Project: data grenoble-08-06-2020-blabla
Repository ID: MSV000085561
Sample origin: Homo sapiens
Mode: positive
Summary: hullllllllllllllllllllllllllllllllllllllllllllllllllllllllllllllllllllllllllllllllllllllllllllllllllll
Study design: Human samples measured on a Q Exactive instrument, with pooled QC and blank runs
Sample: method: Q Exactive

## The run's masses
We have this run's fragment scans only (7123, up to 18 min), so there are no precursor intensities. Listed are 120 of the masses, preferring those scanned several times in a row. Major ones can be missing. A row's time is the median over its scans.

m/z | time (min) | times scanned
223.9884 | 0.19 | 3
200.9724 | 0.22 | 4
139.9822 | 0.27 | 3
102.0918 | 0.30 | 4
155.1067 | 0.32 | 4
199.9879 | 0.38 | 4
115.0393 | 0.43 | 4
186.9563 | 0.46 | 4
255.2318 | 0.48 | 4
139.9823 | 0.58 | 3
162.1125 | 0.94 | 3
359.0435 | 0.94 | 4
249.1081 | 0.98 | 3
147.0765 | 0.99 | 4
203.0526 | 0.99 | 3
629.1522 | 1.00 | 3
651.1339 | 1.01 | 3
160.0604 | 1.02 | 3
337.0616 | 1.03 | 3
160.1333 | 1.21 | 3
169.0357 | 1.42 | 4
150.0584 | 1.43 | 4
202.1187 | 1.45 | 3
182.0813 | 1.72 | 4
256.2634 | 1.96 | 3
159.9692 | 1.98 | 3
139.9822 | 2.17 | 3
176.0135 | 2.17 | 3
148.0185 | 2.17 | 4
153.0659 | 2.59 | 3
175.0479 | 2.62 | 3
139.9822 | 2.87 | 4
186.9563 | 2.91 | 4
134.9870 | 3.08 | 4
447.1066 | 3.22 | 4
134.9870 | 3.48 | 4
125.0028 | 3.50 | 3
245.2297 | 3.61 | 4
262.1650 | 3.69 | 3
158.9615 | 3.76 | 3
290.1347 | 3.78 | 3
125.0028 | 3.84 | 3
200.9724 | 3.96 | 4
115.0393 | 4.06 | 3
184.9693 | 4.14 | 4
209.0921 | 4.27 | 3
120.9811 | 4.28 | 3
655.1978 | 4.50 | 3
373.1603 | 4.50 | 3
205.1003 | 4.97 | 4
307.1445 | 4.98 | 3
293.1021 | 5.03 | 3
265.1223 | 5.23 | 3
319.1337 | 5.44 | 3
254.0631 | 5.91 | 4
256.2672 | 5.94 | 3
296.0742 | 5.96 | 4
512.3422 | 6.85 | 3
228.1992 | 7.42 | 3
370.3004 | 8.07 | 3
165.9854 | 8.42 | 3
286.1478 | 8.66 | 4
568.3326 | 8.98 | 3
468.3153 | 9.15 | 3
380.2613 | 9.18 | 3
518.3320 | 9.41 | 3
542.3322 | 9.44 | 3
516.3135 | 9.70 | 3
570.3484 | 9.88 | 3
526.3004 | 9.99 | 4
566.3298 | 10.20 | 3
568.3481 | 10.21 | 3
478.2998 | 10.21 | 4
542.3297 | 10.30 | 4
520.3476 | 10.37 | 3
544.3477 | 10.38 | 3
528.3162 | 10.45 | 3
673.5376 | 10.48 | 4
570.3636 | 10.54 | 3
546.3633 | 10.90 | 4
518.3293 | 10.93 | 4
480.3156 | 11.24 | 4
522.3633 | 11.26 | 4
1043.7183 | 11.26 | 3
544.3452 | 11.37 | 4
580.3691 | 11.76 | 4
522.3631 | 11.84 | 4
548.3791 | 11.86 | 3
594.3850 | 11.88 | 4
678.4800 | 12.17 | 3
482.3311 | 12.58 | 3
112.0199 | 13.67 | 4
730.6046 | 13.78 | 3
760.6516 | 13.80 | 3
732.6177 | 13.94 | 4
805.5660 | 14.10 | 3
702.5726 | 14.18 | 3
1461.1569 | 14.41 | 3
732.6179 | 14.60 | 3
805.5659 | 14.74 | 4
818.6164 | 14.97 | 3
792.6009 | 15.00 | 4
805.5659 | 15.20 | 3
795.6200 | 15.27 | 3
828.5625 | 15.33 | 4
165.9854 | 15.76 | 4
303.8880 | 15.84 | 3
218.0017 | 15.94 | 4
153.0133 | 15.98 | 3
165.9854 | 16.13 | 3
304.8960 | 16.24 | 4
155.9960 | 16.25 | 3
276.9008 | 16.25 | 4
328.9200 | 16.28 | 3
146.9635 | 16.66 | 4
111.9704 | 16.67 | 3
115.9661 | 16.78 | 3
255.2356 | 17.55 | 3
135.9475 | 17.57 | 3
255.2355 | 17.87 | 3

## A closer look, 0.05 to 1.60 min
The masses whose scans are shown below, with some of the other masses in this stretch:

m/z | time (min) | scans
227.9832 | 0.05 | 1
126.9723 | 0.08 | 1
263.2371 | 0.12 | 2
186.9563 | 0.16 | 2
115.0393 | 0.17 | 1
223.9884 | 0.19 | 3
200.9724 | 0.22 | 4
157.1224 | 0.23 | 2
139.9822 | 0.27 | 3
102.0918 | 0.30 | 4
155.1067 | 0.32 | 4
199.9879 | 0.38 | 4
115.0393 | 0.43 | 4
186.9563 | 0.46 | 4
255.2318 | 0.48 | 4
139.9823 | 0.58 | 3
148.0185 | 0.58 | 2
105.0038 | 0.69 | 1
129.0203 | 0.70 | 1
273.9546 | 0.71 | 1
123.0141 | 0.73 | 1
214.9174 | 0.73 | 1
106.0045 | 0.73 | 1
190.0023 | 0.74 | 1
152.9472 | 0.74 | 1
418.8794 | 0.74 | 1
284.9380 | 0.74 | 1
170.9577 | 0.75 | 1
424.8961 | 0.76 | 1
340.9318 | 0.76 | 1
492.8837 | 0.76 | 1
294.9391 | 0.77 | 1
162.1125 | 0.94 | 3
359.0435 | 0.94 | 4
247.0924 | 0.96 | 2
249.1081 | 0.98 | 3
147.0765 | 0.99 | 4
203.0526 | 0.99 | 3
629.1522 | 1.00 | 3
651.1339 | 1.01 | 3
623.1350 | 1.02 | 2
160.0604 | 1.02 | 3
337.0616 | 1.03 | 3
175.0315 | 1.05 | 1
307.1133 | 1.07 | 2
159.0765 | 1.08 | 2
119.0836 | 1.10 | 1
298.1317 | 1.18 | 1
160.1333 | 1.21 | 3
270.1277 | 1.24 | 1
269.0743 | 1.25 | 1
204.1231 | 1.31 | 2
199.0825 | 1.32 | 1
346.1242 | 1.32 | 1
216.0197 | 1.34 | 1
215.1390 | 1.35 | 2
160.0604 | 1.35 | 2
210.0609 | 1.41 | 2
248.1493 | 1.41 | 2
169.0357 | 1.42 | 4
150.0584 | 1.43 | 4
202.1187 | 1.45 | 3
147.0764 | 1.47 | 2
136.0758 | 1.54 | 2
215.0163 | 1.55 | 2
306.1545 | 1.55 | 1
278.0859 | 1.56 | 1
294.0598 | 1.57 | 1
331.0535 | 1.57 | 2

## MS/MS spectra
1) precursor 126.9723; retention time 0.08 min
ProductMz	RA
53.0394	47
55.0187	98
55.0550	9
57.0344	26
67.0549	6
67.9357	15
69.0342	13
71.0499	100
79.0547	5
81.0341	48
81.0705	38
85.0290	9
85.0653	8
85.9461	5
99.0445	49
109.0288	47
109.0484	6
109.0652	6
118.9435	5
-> No confident formula. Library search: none.

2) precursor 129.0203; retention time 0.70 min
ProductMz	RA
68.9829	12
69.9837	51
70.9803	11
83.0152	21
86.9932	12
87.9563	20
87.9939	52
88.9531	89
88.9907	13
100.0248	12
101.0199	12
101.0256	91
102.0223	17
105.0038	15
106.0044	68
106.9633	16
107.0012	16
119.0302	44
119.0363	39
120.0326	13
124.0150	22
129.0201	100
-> Neutral losses: CO to 101.0256, CH2O2 to 83.0152. No confident formula. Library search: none.

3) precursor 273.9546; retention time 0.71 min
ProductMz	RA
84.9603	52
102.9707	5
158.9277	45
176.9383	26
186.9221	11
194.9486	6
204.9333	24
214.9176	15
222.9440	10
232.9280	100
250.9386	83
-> Likely inorganic or metal-containing ion. Confidence 0.80.

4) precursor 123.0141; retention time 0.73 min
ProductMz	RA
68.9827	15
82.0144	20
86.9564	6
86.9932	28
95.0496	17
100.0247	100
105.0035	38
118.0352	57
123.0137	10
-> Reads as magnesium adduct ion (MgC2H6NO2Na+). A better scan would help confirm this. Confidence 0.77.

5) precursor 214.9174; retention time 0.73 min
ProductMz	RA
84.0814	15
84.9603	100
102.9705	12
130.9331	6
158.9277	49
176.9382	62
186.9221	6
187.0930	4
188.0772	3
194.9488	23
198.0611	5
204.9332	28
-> Likely inorganic or metal-containing ion. Confidence 0.80.

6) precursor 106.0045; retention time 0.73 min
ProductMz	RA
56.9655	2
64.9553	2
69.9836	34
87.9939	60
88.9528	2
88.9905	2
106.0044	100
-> Neutral losses: H2O to 87.9939, 2 H2O to 69.9836. No confident formula. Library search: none.

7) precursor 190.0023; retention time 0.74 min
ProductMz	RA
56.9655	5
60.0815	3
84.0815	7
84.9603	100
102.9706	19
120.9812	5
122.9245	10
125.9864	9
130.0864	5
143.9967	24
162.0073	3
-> Likely inorganic or metal-containing ion. Confidence 0.80.

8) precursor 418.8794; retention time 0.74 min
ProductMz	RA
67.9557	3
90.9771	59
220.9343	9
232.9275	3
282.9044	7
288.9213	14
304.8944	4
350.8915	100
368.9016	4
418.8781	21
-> Likely inorganic or metal-containing ion. Confidence 0.80.

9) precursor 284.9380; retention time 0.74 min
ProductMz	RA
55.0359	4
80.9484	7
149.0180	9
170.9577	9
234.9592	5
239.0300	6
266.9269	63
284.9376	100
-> Likely inorganic or metal-containing ion. Confidence 0.80.

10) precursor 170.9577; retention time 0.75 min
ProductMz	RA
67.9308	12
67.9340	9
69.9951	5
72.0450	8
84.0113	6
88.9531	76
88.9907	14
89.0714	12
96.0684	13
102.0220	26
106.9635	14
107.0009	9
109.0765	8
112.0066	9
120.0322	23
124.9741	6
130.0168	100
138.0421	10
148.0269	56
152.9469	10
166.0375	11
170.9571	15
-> No confident formula. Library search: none.

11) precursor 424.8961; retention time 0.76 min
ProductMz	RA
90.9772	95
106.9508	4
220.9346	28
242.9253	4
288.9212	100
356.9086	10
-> Likely inorganic or metal-containing ion. Confidence 0.80.

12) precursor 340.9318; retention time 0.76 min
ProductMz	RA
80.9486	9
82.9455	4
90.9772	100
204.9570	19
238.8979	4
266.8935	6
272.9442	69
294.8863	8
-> Likely inorganic or metal-containing ion. Confidence 0.80.

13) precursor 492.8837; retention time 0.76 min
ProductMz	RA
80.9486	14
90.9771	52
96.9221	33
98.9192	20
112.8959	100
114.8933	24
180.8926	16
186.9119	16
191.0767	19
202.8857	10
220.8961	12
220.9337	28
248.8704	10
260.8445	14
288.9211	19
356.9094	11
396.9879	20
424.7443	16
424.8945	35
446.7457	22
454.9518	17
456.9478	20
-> Likely inorganic or metal-containing ion. Confidence 0.80.

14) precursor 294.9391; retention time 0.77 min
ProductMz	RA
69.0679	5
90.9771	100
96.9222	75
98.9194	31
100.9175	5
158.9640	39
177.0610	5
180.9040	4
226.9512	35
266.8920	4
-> Likely salt cluster ion. Confidence 0.80.

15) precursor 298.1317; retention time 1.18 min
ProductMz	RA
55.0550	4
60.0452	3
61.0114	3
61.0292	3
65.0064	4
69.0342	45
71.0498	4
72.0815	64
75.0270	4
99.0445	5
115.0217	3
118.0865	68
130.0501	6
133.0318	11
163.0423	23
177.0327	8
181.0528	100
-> By mass alone: 118.0865 C5H12NO2+, 72.0815 C4H10N+, 69.0342 C4H5O+. Formula candidates: C14H21ClN3O2+, score 0.16. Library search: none.

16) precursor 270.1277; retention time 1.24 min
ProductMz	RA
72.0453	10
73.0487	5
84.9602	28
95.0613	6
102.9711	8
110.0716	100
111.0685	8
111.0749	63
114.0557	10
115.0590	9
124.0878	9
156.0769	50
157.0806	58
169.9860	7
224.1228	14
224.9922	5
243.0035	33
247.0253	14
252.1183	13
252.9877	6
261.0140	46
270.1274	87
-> Composition C11H17N4O4+; not identified further. The selected precursor is its M+1 isotope peak.

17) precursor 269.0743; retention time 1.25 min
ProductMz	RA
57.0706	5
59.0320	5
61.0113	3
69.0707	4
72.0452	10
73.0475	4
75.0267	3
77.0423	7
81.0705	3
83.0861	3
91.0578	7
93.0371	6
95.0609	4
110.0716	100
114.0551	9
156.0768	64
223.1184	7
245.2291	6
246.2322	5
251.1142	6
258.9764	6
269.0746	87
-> Ion formula probably C9H14N2NaO6+. This ion alone may not settle the call.

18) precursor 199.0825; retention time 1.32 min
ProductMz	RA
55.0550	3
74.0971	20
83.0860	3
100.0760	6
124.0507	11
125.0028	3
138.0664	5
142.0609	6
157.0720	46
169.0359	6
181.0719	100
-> Tentatively 5-Acetylamino-6-amino-3-methyluracil, CC(=O)Nc1c(N)[nH]c(=O)n(C)c1=O (C7H10N4O3, [M+H]+). Confidence 0.57.
Peaks: m/z 100.0760 C5H10NO+ loss of C2HN3O2; m/z 124.0507 C5H6N3O+ loss of C2H5NO2; m/z 138.0664 C6H8N3O+ loss of CH3NO2; m/z 142.0609 C5H8N3O2+ loss of C2H3NO; m/z 157.0720 C5H9N4O2+ loss of C2H2O; m/z 169.0359 C5H5N4O3+ loss of C2H6; m/z 181.0719 C7H9N4O2+ loss of H2O
Chance of each structure for C7H10N4O3 [M+H]+: 5-Acetylamino-6-amino-3-methyluracil, CC(=O)Nc1c(N)[nH]c(=O)n(C)c1=O: 0.57; 6-amino-5[N-methylformylamino]-1-methyluracil, CC(=O)Nc1c(O)nc(=O)n(C)c1N: 0.06; 2-hydroxy-1,7-dimethyl-3,9-dihydro-2H-purine-6,8-dione, CN1C(=O)c2c([nH]c(=O)n2C)NC1O: 0.05; not listed: 0.32

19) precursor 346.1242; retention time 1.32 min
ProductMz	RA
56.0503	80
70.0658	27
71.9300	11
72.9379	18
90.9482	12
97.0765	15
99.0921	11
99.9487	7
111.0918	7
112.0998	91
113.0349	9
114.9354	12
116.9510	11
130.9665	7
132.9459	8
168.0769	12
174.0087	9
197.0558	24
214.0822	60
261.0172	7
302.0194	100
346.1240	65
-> Ion formula probably C13H20N3O8+. Confidence 0.76.
Peaks: m/z 56.0503 C3H6N+; m/z 70.0658 C4H8N+; m/z 97.0765 C5H9N2+; m/z 99.0921 C5H11N2+; m/z 111.0918 C6H11N2+; m/z 113.0349 C4H5N2O2+; m/z 168.0769 C7H10N3O2+; m/z 197.0558 C8H9N2O4+; m/z 214.0822 C8H12N3O4+; m/z 346.1240 C13H20N3O8+ precursor

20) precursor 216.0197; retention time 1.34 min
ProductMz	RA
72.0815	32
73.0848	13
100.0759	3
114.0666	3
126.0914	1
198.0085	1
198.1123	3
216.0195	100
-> No confident formula. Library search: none.

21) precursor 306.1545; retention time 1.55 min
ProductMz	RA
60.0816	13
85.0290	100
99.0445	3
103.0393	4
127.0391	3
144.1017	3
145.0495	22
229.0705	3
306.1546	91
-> Likely the lipid CAR 6:1;O3 (C13H23NO7, [M+H]+). Confidence 0.85.
Peaks: m/z 60.0816 C3H10N+; m/z 85.0290 C4H5O2+; m/z 103.0393 C4H7O3+; m/z 145.0495 C6H9O4+; m/z 306.1546 C13H24NO7+ precursor

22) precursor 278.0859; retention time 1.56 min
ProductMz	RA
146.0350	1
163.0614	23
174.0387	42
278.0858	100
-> Tentatively ganciclovir, Nc1nc2c(ncn2COC(CO)CO)c(=O)[nH]1 (C9H13N5O4, [M+Na]+). Confidence 0.62.
Peaks: m/z 163.0614 C7H7N4O+; m/z 174.0387 C5H5N5NaO+; m/z 278.0858 C9H13N5NaO4+ precursor
Chance of each structure for C9H13N5O4 [M+Na]+: ganciclovir, Nc1nc2c(ncn2COC(CO)CO)c(=O)[nH]1: 0.62; 2-amino-9-(2,3-dihydroxypropoxymethyl)-1H-purin-6-one, Nc1nc2c(ncn2COCC(O)CO)c(=O)[nH]1: 0.07; not listed: 0.31

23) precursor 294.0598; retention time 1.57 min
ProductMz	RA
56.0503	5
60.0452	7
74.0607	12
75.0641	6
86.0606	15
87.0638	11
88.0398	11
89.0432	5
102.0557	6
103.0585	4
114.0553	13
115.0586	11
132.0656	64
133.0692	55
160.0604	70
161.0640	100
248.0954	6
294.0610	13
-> Elutes with scan 22, and the two masses fit one molecule, C9H13N5O4, as [M+Na]+ there and [M+K]+ here. From this scan alone: By mass alone: 132.0656 C5H10NO3+, 114.0553 C5H8NO2+, 102.0557 C4H8NO2+, 88.0398 C3H6NO2+, 86.0606 C4H8NO+, 74.0607 C3H8NO+. No confident formula. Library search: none.

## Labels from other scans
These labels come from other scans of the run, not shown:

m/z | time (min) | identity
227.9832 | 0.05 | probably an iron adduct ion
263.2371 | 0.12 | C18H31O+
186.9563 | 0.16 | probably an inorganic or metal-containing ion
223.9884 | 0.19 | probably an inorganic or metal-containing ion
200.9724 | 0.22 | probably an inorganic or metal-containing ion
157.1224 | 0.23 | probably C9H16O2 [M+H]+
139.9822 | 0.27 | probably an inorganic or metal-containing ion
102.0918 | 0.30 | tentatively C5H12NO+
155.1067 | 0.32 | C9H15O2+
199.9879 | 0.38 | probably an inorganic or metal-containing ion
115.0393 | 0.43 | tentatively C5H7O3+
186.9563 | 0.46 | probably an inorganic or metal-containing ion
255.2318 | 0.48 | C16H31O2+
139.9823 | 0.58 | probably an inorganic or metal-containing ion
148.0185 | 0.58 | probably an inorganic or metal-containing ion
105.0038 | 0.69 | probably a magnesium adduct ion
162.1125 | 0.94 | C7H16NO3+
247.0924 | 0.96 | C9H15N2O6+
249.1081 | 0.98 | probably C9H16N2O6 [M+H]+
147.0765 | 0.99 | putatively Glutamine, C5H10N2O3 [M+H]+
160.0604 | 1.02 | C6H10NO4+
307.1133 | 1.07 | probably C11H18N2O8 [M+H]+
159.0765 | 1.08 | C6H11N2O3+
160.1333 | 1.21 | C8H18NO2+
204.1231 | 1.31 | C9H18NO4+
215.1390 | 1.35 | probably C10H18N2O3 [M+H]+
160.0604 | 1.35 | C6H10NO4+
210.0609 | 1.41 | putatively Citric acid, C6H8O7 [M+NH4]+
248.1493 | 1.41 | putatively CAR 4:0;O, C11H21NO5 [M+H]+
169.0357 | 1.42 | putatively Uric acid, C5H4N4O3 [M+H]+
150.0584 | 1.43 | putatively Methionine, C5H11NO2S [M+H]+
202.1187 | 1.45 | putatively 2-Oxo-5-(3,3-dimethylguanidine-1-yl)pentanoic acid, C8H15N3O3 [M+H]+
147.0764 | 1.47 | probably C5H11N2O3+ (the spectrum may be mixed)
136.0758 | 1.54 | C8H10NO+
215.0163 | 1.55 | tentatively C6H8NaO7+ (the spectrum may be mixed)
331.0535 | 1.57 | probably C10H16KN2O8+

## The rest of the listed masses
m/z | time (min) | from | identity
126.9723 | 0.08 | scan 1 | unknown
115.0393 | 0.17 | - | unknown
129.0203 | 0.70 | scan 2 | unknown
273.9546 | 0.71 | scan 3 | probably an inorganic or metal-containing ion
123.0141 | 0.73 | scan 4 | probably a magnesium adduct ion
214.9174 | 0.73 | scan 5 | probably an inorganic or metal-containing ion
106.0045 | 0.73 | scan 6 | unknown
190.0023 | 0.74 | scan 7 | probably an inorganic or metal-containing ion
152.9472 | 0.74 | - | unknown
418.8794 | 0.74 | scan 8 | probably an inorganic or metal-containing ion
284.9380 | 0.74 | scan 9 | probably an inorganic or metal-containing ion
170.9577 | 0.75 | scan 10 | unknown
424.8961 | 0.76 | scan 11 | probably an inorganic or metal-containing ion
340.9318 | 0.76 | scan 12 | probably an inorganic or metal-containing ion
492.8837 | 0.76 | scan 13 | probably an inorganic or metal-containing ion
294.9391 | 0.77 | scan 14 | probably a salt cluster ion
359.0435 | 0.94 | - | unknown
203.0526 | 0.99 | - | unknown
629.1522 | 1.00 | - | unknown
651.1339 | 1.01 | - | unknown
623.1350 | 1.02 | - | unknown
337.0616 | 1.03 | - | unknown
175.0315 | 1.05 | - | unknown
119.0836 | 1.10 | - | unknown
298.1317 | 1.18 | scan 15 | unknown
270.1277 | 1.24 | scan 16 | perhaps an isotope peak of C11H17N4O4+
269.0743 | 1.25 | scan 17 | tentatively C9H14N2NaO6+
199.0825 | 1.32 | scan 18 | tentatively 5-Acetylamino-6-amino-3-methyluracil, C7H10N4O3 [M+H]+
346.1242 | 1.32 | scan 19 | tentatively C13H20N3O8+
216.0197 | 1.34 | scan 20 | unknown
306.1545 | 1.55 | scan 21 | likely CAR 6:1;O3, C13H23NO7 [M+H]+
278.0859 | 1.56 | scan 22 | tentatively ganciclovir, C9H13N5O4 [M+Na]+
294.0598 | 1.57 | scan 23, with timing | probably [M+K]+ of the molecule that gives 278.0859 (tentatively ganciclovir)

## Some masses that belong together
- At 1.56 min, 2 masses probably come from one molecule, tentatively ganciclovir (C9H13N5O4): 278.0859 [M+Na]+ and 294.0598 [M+K]+.